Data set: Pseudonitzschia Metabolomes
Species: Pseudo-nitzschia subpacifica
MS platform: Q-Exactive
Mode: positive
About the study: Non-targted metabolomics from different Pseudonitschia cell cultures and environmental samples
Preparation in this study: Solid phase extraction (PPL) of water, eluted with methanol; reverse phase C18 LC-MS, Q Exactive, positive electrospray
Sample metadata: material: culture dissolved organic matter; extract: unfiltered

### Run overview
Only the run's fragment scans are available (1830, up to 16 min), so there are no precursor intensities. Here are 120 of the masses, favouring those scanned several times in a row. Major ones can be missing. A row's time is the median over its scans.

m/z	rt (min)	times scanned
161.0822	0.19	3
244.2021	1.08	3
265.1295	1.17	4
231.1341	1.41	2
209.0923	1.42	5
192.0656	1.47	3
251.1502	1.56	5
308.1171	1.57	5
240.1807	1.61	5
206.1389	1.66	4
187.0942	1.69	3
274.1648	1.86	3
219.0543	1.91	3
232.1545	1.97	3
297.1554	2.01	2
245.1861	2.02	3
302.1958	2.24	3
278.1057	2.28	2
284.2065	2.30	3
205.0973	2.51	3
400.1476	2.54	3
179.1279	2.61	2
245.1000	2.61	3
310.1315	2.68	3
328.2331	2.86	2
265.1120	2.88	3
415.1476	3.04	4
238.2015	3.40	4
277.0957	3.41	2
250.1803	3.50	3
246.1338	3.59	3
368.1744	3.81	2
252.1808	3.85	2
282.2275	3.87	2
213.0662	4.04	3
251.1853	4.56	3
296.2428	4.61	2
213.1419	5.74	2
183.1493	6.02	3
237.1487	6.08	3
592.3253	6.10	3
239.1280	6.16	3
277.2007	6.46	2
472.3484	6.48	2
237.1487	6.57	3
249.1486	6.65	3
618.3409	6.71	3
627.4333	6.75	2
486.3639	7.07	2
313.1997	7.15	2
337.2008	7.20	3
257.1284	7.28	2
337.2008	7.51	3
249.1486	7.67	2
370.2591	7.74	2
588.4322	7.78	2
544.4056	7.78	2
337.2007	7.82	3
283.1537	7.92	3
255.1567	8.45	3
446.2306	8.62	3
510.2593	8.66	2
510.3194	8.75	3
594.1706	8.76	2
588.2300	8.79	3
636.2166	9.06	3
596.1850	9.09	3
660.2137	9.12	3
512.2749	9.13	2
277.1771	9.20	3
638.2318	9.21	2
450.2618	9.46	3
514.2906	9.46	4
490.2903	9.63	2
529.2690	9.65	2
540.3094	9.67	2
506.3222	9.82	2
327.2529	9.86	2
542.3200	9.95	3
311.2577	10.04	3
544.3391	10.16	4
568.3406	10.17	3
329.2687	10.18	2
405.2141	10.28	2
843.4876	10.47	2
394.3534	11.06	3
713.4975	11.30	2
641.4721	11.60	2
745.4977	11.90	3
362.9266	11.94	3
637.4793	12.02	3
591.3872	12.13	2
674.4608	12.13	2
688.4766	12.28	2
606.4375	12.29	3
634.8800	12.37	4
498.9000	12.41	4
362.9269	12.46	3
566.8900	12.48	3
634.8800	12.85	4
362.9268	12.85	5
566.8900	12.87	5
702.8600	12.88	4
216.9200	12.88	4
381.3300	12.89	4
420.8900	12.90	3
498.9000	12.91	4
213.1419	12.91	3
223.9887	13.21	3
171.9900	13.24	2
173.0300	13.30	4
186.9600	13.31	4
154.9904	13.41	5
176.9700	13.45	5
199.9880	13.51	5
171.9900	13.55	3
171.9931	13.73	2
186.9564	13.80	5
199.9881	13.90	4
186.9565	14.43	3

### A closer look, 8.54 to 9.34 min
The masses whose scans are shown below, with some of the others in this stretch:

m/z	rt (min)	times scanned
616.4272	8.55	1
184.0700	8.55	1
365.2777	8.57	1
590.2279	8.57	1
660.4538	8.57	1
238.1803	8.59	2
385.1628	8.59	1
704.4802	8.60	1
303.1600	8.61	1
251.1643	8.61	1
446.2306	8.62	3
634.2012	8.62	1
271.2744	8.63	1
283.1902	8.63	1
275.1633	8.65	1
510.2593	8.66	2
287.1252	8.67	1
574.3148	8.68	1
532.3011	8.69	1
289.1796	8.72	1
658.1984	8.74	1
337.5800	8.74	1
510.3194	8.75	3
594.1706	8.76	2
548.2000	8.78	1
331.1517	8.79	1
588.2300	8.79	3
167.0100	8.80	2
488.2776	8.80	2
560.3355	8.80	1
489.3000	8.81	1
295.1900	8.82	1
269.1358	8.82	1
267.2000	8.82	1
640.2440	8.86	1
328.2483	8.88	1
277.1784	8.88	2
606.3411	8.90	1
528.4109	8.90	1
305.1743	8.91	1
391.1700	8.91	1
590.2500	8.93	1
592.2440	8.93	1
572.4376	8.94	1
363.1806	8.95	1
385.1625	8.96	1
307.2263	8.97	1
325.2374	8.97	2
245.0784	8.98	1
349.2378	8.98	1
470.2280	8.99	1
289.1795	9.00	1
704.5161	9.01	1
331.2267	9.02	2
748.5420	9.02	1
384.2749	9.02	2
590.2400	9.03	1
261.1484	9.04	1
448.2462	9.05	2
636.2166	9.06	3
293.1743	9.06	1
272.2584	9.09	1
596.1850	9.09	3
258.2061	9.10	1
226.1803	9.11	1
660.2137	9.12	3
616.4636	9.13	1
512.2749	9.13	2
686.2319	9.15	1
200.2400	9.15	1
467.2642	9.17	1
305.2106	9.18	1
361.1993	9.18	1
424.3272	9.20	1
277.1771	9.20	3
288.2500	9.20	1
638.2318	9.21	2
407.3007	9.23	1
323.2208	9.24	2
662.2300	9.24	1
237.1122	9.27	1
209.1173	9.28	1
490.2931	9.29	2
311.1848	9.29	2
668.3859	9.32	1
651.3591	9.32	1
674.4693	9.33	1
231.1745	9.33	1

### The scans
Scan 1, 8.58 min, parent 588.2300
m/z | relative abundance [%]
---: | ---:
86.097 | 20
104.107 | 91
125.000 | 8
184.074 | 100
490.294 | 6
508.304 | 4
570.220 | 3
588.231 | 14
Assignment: Ion C24H48BrNO8P+, likely [M+H]+ of C24H47BrNO8P; structure open. (p = 0.74). Likely class: Glycerophospholipids.
Peaks:
  86.097 C5H12N+
  104.107 C5H14NO+
  125.000 C2H6O4P+
  184.074 C5H15NO4P+
  490.294 C24H45NO7P+
  508.304 C24H47NO8P+
  588.231 precursor

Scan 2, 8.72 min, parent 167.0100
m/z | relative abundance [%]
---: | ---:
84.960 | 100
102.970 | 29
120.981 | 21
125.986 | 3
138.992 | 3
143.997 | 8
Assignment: Reads as calcium adduct ion (CaC3H8N2O2Na+). (p = 0.86)

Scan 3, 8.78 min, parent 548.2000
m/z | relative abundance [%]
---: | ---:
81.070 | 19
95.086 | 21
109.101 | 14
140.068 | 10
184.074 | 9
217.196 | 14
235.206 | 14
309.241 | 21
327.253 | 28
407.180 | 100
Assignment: Neutral losses: C2H8NO4P to 407.180. Low-mass fragments fit 109.101 C8H13+, 95.086 C7H11+, 81.070 C6H9+. No formula scored well. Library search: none.

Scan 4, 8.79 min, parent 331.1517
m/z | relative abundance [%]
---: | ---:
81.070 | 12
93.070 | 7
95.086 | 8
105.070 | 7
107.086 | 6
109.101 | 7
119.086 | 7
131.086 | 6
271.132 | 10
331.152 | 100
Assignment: Best ion formula, uncertain: C17H24NaO5+. (p = 0.81).
Peaks:
  81.070 C6H9+
  93.070 C7H9+
  95.086 C7H11+
  105.070 C8H9+
  107.086 C8H11+
  109.101 C8H13+
  119.086 C9H11+
  131.086 C10H11+
  271.132 C15H20NaO3+
  331.152 precursor

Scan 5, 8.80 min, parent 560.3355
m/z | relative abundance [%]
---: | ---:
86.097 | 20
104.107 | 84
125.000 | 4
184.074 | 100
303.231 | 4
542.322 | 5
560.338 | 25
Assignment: Best ion formula, uncertain: C28H51NO8P+. This spectrum alone may not be enough to confirm it. (p = 0.54).
Peaks:
  86.097 C5H12N+
  104.107 C5H14NO+
  125.000 C2H6O4P+
  184.074 C5H15NO4P+
  560.338 precursor

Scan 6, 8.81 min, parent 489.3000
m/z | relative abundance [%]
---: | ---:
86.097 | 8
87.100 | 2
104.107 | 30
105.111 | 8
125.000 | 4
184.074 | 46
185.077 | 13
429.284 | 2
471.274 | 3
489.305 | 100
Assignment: Low-mass fragments fit 104.107 C5H14NO+, 86.097 C5H12N+. Often a marker: 104.107 (choline); isomers are possible. No formula scored well. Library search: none.

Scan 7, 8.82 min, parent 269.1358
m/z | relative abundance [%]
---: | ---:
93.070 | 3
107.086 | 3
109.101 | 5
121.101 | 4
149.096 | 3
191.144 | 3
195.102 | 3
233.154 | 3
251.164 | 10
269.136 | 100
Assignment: Low-mass fragments fit 109.101 C8H13+, 107.086 C8H11+, 93.070 C7H9+. No formula scored well. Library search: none.

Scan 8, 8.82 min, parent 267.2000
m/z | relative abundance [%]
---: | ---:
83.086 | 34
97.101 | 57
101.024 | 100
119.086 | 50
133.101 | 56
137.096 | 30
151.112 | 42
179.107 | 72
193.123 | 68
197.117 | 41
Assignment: No formula scored well. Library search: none.

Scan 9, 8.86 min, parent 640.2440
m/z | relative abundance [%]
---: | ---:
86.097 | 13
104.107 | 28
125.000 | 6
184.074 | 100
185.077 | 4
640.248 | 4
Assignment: Low-mass fragments fit 104.107 C5H14NO+, 86.097 C5H12N+. Often a marker: 104.107 (choline); isomers are possible. No formula scored well. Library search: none.

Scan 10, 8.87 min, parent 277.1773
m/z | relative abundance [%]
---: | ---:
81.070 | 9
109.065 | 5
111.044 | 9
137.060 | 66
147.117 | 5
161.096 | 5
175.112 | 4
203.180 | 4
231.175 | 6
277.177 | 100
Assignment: Best ion formula, uncertain: C15H26NaO3+. A better scan would help confirm this. (p = 0.67).
Peaks:
  81.070 C6H9+
  109.065 C7H9O+
  111.044 C6H7O2+
  137.060 C8H9O2+
  147.117 C11H15+
  175.112 C12H15O+
  203.180 C15H23+
  277.177 precursor

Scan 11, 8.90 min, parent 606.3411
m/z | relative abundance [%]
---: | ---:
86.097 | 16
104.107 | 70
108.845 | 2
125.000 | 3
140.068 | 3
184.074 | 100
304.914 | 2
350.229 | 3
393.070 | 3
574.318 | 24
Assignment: Best ion formula, uncertain: C29H53NO10P+. (p = 0.67).
Peaks:
  86.097 C5H12N+
  104.107 C5H14NO+
  184.074 C5H15NO4P+

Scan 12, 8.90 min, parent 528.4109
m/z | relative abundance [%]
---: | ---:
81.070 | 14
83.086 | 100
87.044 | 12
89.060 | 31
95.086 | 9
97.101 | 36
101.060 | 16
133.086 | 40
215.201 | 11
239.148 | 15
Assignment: Ion C26H58NO9+, likely [M+NH4]+ of C26H54O9; structure open. (p = 1.00). Likely class: Organooxygen compounds.
Peaks:
  81.070 C6H9+
  83.086 C6H11+
  87.044 C4H7O2+
  89.060 C4H9O2+
  95.086 C7H11+
  97.101 C7H13+
  101.060 C5H9O2+
  133.086 C6H13O3+
  215.201 C13H27O2+
  239.148 C10H23O6+

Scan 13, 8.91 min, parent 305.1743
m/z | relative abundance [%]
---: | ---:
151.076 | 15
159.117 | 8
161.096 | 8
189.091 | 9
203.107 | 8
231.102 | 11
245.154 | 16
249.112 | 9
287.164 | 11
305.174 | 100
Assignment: Ion formula C18H25O4+; adduct and structure open. (p = 1.00).
Peaks:
  151.076 C9H11O2+
  159.117 C12H15+
  161.096 C11H13O+
  189.091 C12H13O2+
  203.107 C13H15O2+
  231.102 C14H15O3+
  245.154 C16H21O2+
  249.112 C14H17O4+
  287.164 C18H23O3+
  305.174 precursor

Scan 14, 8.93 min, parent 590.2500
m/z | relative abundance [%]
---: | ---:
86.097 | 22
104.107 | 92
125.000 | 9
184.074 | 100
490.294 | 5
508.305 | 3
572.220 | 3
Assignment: Low-mass fragments fit 104.107 C5H14NO+, 86.097 C5H12N+. Often a marker: 104.107 (choline); isomers are possible. No formula scored well. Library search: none.

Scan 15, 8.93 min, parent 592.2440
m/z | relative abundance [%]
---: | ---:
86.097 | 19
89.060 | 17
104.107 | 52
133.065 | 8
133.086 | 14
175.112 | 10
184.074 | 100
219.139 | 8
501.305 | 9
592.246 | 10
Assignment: Low-mass fragments fit 133.086 C6H13O3+, 104.107 C5H14NO+, 89.060 C4H9O2+, 86.097 C5H12N+. Often a marker: 104.107 (choline), 89.060 (polyethylene glycol unit); isomers are possible. No formula scored well. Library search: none.

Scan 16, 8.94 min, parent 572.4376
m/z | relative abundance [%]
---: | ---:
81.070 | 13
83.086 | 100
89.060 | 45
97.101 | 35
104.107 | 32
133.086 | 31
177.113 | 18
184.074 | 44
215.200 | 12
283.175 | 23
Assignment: Low-mass fragments fit 133.086 C6H13O3+, 104.107 C5H14NO+, 97.101 C7H13+, 89.060 C4H9O2+, 83.086 C6H11+, 81.070 C6H9+. Often a marker: 133.086 (polyethylene glycol unit), 104.107 (choline), 89.060 (polyethylene glycol unit); isomers are possible. No formula scored well. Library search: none.

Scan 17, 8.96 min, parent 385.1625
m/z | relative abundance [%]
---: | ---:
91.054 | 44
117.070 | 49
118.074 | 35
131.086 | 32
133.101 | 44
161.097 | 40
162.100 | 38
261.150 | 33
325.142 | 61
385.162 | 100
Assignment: Ion C20H26NaO6+, likely [M+Na]+ of C20H26O6; structure open. (p = 0.71).
Peaks:
  91.054 C7H7+
  117.070 C9H9+
  131.086 C10H11+
  133.101 C10H13+
  161.097 C11H13O+
  261.150 C16H21O3+
  325.142 C18H22NaO4+
  385.162 precursor

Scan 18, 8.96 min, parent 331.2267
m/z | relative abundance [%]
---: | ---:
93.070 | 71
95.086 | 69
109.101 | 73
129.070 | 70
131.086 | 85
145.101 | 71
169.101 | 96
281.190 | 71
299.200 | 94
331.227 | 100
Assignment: Ion formula C21H31O3+; adduct and structure open. (p = 1.00).
Peaks:
  93.070 C7H9+
  95.086 C7H11+
  109.101 C8H13+
  129.070 C10H9+
  131.086 C10H11+
  145.101 C11H13+
  169.101 C13H13+
  281.190 C20H25O+
  299.200 C20H27O2+
  331.227 precursor

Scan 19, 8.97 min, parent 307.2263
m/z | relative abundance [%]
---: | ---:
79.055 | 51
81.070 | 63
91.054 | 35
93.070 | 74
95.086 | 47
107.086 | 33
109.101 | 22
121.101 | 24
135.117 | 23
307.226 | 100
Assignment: Ion formula C19H31O3+; adduct and structure open. (p = 1.00).
Peaks:
  79.055 C6H7+
  81.070 C6H9+
  91.054 C7H7+
  93.070 C7H9+
  95.086 C7H11+
  107.086 C8H11+
  109.101 C8H13+
  121.101 C9H13+
  135.117 C10H15+
  307.226 precursor

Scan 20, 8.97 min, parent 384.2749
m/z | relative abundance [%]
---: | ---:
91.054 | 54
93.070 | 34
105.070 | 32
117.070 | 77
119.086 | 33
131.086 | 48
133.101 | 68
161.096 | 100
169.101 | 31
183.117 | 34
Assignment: Ion formula C21H38NO5+; adduct and structure open. (p = 0.99).
Peaks:
  91.054 C7H7+
  93.070 C7H9+
  105.070 C8H9+
  117.070 C9H9+
  119.086 C9H11+
  131.086 C10H11+
  133.101 C10H13+
  161.096 C11H13O+
  169.101 C13H13+
  183.117 C14H15+

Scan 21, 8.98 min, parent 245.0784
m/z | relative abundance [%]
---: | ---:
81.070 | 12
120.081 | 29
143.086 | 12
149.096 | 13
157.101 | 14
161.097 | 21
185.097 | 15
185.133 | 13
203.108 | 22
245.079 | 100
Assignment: Low-mass fragments fit 149.096 C10H13O+, 143.086 C11H11+, 81.070 C6H9+. No formula scored well. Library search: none.

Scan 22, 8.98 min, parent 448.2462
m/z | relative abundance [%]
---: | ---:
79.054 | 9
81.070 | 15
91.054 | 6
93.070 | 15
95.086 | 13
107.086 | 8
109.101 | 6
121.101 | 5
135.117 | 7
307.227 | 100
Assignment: Fragments are those of a lysophosphatidylethanolamine. Mass fits LPE 16:3, C21H38NO7P, as [M+H]+.
Peaks:
  79.054 C6H7+
  81.070 C6H9+
  91.054 C7H7+
  93.070 C7H9+
  95.086 C7H11+
  107.086 C8H11+
  109.101 C8H13+
  121.101 C9H13+
  135.117 C10H15+
  307.227 C19H31O3+

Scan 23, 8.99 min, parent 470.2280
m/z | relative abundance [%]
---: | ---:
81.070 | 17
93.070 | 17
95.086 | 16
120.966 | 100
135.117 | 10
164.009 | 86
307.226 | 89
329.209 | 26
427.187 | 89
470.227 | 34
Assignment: Appears at about the same time as scan 22, and together they fit one molecule, C21H38NO7P, as [M+H]+ there and [M+Na]+ here. So this ion is probably C21H38NNaO7P+.
Peaks:
  81.070 C6H9+
  93.070 C7H9+
  95.086 C7H11+
  135.117 C10H15+
  164.009 C2H8NNaO4P+
  307.226 C19H31O3+
  329.209 C19H30NaO3+
  427.187 C19H33NaO7P+
  470.227 precursor

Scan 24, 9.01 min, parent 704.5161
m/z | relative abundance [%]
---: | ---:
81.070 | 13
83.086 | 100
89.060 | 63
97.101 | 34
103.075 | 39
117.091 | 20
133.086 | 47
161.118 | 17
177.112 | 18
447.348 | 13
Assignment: [M+NH4]+ of C34H70O13; a weak lead is CCCCCCCCCCOCCOCCOCCOCCOCCOCCOCCOCCOCCOCCOCCOCCO or something close to it. (p = 0.51). Likely class: Organooxygen compounds.
Peaks:
  81.070 C6H9+
  83.086 C6H11+
  89.060 C4H9O2+
  97.101 C7H13+
  103.075 C5H11O2+
  117.091 C6H13O2+
  133.086 C6H13O3+
  161.118 C8H17O3+
  177.112 C8H17O4+

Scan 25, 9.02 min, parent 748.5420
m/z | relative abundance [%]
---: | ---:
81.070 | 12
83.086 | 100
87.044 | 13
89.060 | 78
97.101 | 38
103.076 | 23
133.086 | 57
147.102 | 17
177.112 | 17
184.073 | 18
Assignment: Ion C36H78NO14+, likely [M+NH4]+ of C36H74O14; structure open. (p = 0.91). Likely class: Organooxygen compounds.
Peaks:
  81.070 C6H9+
  83.086 C6H11+
  87.044 C4H7O2+
  89.060 C4H9O2+
  97.101 C7H13+
  103.076 C5H11O2+
  133.086 C6H13O3+
  147.102 C7H15O3+
  177.112 C8H17O4+

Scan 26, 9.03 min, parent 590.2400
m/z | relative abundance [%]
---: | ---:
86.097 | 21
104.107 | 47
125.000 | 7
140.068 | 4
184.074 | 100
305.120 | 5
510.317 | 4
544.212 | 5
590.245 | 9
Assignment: Candidate ion formulas, none certain: C28H41NNaO9S+ 0.55. Top candidate: [M+Na]+ of C28H41NO9S. Assuming C28H41NNaO9S+: assigned product ions: 305.120 C15H22NaO3S+, 104.107 C5H14NO+, 86.097 C5H12N+. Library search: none.

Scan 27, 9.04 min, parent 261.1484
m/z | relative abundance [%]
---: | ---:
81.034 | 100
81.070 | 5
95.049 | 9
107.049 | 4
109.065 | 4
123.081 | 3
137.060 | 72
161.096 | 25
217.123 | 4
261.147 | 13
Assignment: Ion formula C16H21O3+; adduct and structure open. (p = 1.00).
Peaks:
  81.034 C5H5O+
  81.070 C6H9+
  95.049 C6H7O+
  107.049 C7H7O+
  109.065 C7H9O+
  137.060 C8H9O2+
  161.096 C11H13O+
  217.123 C14H17O2+
  261.147 precursor

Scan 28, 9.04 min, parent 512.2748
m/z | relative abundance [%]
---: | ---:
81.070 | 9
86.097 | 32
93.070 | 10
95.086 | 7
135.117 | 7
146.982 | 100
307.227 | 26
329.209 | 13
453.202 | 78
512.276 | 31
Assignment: Ion formula C24H44NNaO7P+; adduct and structure open. (p = 0.95). Likely class: Glycerophospholipids. This ion alone may not settle the call.
Peaks:
  81.070 C6H9+
  86.097 C5H12N+
  93.070 C7H9+
  95.086 C7H11+
  135.117 C10H15+
  146.982 C2H5NaO4P+
  307.227 C19H31O3+
  453.202 C21H35NaO7P+
  512.276 precursor

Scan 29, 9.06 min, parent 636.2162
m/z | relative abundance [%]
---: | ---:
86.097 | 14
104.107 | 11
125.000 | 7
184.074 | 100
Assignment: Low-mass fragments fit 104.107 C5H14NO+, 86.097 C5H12N+. No formula scored well. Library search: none.

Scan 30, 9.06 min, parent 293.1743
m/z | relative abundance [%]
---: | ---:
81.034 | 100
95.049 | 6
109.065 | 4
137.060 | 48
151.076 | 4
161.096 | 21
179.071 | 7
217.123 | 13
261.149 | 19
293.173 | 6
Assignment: Best ion formula, uncertain: C17H25O4+. (p = 0.63).
Peaks:
  81.034 C5H5O+
  95.049 C6H7O+
  137.060 C8H9O2+
  161.096 C11H13O+
  179.071 C10H11O3+
  217.123 C14H17O2+
  261.149 C16H21O3+
  293.173 precursor

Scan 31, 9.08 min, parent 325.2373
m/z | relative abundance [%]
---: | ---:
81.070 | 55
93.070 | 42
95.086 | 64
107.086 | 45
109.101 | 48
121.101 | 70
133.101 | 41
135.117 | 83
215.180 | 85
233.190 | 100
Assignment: Likely the lipid MG 16:3 (C19H32O4, [M+H]+). (p = 0.87).
Peaks:
  81.070 C6H9+
  93.070 C7H9+
  95.086 C7H11+
  107.086 C8H11+
  109.101 C8H13+
  121.101 C9H13+
  133.101 C10H13+
  135.117 C10H15+
  215.180 C16H23+
  233.190 C16H25O+

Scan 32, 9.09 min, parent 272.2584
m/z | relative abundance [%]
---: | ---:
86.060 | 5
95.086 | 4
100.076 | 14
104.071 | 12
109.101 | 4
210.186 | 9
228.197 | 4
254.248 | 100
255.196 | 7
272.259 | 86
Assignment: Ion C16H34NO2+, likely [M+H]+ of C16H33NO2; structure open. (p = 0.77).
Peaks:
  86.060 C4H8NO+
  95.086 C7H11+
  100.076 C5H10NO+
  104.071 C4H10NO2+
  109.101 C8H13+
  210.186 C13H24NO+
  228.197 C13H26NO2+
  254.248 C16H32NO+
  272.259 precursor
Ranked candidates for C16H33NO2 [M+H]+:
  11% CCCCCCCCCCCCN1CCOC(O)C1 (in silico)
  89% other

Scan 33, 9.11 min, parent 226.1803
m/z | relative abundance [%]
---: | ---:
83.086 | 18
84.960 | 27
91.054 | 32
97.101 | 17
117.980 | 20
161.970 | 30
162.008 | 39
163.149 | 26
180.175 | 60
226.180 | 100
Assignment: Ion formula C13H24NO2+; adduct and structure open. (p = 1.00).
Peaks:
  83.086 C6H11+
  91.054 C7H7+
  97.101 C7H13+
  163.149 C12H19+
  180.175 C12H22N+
  226.180 precursor
Ranked candidates:
  7% 13-amino-13-oxotridecanoic acid, NC(=O)CCCCCCCCCCCC(=O)O as [M+H-H2O]+ (in silico)
  4% 12-cyanododecanoic acid, N#CCCCCCCCCCCCC(=O)O as [M+H]+
  89% other

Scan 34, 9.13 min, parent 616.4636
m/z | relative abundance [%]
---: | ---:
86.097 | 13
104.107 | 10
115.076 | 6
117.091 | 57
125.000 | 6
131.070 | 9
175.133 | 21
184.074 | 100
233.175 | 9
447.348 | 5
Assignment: Low-mass fragments fit 131.070 C6H11O3+, 117.091 C6H13O2+, 115.076 C6H11O2+, 104.107 C5H14NO+, 86.097 C5H12N+. No formula scored well. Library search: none.

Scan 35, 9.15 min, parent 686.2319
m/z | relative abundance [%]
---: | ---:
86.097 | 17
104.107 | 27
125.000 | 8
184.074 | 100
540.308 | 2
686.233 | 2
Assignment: Low-mass fragments fit 104.107 C5H14NO+, 86.097 C5H12N+. Often a marker: 104.107 (choline); isomers are possible. No formula scored well. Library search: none.

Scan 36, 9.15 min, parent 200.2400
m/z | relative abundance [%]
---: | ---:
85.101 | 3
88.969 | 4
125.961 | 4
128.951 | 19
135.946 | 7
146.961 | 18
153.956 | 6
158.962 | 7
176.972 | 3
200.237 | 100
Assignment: Likely inorganic or metal-containing ion. (p = 0.80)

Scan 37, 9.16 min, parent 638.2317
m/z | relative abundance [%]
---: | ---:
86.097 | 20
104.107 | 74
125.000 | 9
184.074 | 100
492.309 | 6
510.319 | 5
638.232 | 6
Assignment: Low-mass fragments fit 104.107 C5H14NO+, 86.097 C5H12N+. Often a marker: 104.107 (choline); isomers are possible. No formula scored well. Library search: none.

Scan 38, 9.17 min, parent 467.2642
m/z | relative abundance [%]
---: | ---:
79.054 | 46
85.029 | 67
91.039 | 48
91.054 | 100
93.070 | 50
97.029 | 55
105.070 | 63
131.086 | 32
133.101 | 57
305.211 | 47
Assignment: Likely the lipid MGMG 16:4 (C25H40O9, [M+H-H2O]+). (p = 0.78).
Peaks:
  79.054 C6H7+
  85.029 C4H5O2+
  91.039 C3H7O3+
  91.054 C7H7+
  93.070 C7H9+
  97.029 C5H5O2+
  105.070 C8H9+
  131.086 C10H11+
  133.101 C10H13+
  305.211 C19H29O3+

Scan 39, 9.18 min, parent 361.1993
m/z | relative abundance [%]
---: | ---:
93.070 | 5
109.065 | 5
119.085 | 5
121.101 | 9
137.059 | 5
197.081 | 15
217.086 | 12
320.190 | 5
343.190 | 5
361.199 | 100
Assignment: Best ion formula, uncertain: C19H30NaO5+. (p = 0.61).
Peaks:
  93.070 C7H9+
  109.065 C7H9O+
  119.085 C9H11+
  121.101 C9H13+
  137.059 C8H9O2+
  197.081 C10H13O4+
  361.199 precursor

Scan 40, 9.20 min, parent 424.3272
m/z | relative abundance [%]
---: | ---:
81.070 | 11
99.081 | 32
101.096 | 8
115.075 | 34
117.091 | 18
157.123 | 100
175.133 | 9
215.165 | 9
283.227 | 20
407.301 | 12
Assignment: Tentatively C=CCOCC(C)OCC(C)OCC(C)OCC(C)OCC(C)OCC(C)O (C21H42O7, [M+NH4]+). (p = 0.62). Likely class: Organooxygen compounds.
Peaks:
  81.070 C6H9+
  99.081 C6H11O+
  101.096 C6H13O+
  115.075 C6H11O2+
  117.091 C6H13O2+
  157.123 C9H17O2+
  175.133 C9H19O3+
  215.165 C12H23O3+
  407.301 C21H43O7+
Ranked candidates for C21H42O7 [M+NH4]+:
  62% C=CCOCC(C)OCC(C)OCC(C)OCC(C)OCC(C)OCC(C)O
  38% other

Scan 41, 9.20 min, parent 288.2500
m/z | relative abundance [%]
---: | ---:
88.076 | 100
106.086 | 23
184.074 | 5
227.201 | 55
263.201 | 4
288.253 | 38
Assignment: Low-mass fragments fit 88.076 C4H10NO+. No formula scored well. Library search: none.

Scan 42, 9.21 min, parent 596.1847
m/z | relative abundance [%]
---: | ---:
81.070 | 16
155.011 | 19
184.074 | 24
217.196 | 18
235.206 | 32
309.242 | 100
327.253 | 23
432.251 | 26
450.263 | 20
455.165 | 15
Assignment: Neutral losses: C2H8NO4P to 455.165. Low-mass fragments fit 81.070 C6H9+. No formula scored well. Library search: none.

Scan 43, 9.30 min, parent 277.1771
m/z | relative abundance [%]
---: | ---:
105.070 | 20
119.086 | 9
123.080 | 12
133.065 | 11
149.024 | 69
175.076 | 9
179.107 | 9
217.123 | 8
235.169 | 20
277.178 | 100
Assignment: Best ion formula, uncertain: C15H26NaO3+. A better scan would help confirm this. (p = 0.73).
Peaks:
  105.070 C8H9+
  119.086 C9H11+
  123.080 C8H11O+
  133.065 C9H9O+
  179.107 C11H15O2+
  235.169 C15H23O2+
  277.178 precursor

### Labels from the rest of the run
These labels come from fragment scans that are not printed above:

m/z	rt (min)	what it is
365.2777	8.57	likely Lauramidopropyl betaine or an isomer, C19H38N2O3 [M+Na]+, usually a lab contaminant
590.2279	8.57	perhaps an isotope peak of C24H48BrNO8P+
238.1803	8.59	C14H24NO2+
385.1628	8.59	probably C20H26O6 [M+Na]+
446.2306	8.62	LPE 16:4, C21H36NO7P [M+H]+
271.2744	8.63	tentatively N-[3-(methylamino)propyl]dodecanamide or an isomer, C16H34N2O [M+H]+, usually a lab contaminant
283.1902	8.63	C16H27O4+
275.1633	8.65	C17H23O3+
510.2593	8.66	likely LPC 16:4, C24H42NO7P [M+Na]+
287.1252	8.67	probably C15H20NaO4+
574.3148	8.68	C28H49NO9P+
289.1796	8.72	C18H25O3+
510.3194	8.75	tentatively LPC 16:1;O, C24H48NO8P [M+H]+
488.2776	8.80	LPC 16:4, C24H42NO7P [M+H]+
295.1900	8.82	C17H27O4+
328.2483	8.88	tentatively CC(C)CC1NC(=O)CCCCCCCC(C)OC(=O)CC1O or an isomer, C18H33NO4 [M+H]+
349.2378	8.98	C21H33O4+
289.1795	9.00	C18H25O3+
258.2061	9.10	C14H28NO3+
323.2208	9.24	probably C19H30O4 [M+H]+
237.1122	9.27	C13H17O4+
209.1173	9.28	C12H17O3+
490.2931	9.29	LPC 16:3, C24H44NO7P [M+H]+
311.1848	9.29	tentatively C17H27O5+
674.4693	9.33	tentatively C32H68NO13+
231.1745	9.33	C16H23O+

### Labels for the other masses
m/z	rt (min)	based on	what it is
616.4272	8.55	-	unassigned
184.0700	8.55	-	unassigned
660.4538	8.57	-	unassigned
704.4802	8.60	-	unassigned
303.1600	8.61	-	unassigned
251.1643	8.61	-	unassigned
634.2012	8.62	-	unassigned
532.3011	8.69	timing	probably [M+Na]+ of the molecule that gives 510.3194 (tentatively LPC 16:1;O)
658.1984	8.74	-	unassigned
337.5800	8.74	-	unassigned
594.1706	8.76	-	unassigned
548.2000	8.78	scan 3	unassigned
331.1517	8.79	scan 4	tentatively C17H24NaO5+
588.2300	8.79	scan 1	probably C24H47BrNO8P [M+H]+
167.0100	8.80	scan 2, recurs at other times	probably a calcium adduct ion (perhaps background, or a peak's tail)
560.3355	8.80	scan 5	tentatively C28H51NO8P+
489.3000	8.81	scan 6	unassigned
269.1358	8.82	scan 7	unassigned
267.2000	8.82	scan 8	unassigned
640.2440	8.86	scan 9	unassigned
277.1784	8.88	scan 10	tentatively C15H26NaO3+
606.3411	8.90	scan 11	tentatively C29H53NO10P+
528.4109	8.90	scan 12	probably C26H54O9 [M+NH4]+
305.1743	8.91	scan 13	C18H25O4+
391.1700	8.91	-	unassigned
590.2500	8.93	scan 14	unassigned
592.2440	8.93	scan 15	unassigned
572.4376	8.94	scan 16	unassigned
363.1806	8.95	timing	probably [M+H]+ of the molecule that gives 385.1625 (C20H26O6)
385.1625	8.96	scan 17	probably C20H26O6 [M+Na]+
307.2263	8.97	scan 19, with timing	probably [M+H-H2O]+ of the molecule that gives 325.2374 (likely MG 16:3)
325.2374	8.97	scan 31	likely MG 16:3, C19H32O4 [M+H]+
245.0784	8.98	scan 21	unassigned
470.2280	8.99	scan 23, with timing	probably [M+Na]+ of the molecule that gives 448.2462 (LPE 16:3)
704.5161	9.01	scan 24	tentatively CCCCCCCCCCOCCOCCOCCOCCOCCOCCOCCOCCOCCOCCOCCOCCO or an isomer, C34H70O13 [M+NH4]+, usually a lab contaminant
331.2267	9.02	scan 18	C21H31O3+
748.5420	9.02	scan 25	probably C36H74O14 [M+NH4]+
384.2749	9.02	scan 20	C21H38NO5+
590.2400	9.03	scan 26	unassigned
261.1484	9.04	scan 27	C16H21O3+
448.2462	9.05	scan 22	LPE 16:3, C21H38NO7P [M+H]+
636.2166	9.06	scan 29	unassigned
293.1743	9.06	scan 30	tentatively C17H25O4+
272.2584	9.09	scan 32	probably C16H33NO2 [M+H]+
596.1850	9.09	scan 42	unassigned
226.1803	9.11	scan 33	C13H24NO2+
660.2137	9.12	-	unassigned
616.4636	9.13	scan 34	unassigned
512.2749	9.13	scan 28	probably C24H44NNaO7P+
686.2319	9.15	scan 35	unassigned
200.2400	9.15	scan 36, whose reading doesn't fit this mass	unassigned
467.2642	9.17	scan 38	likely MGMG 16:4, C25H40O9 [M+H-H2O]+
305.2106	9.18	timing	probably [M+H-H2O]+ of the molecule that gives 323.2208 (C19H30O4)
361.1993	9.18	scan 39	tentatively C19H30NaO5+
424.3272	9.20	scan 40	tentatively C=CCOCC(C)OCC(C)OCC(C)OCC(C)OCC(C)OCC(C)O, C21H42O7 [M+NH4]+, usually a lab contaminant
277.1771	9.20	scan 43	tentatively C15H26NaO3+
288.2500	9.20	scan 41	unassigned
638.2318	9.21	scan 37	unassigned
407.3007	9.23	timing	probably [M+H]+ of the molecule that gives 424.3272 (tentatively C=CCOCC(C)OCC(C)OCC(C)OCC(C)OCC(C)OCC(C)O), usually a lab contaminant
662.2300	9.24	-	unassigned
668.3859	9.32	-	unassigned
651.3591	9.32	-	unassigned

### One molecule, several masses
- At 8.75 min, 2 masses probably come from one molecule, tentatively LPC 16:1;O (C24H48NO8P): 510.3194 [M+H]+ and 532.3011 [M+Na]+.
- At 8.96 min, 2 masses probably come from one molecule, C20H26O6: 385.1625 [M+Na]+ and 363.1806 [M+H]+.
- At 8.97 min, 2 masses probably come from one molecule, likely MG 16:3 (C19H32O4): 325.2374 [M+H]+ and 307.2263 [M+H-H2O]+.
- At 9.05 min, 2 masses probably come from one molecule, LPE 16:3 (C21H38NO7P): 448.2462 [M+H]+ and 470.2280 [M+Na]+.
- At 9.20 min, 2 masses probably come from one molecule, tentatively C=CCOCC(C)OCC(C)OCC(C)OCC(C)OCC(C)OCC(C)O (C21H42O7), usually a lab contaminant: 424.3272 [M+NH4]+ and 407.3007 [M+H]+.
- At 9.24 min, 2 masses probably come from one molecule, C19H30O4: 323.2208 [M+H]+ and 305.2106 [M+H-H2O]+.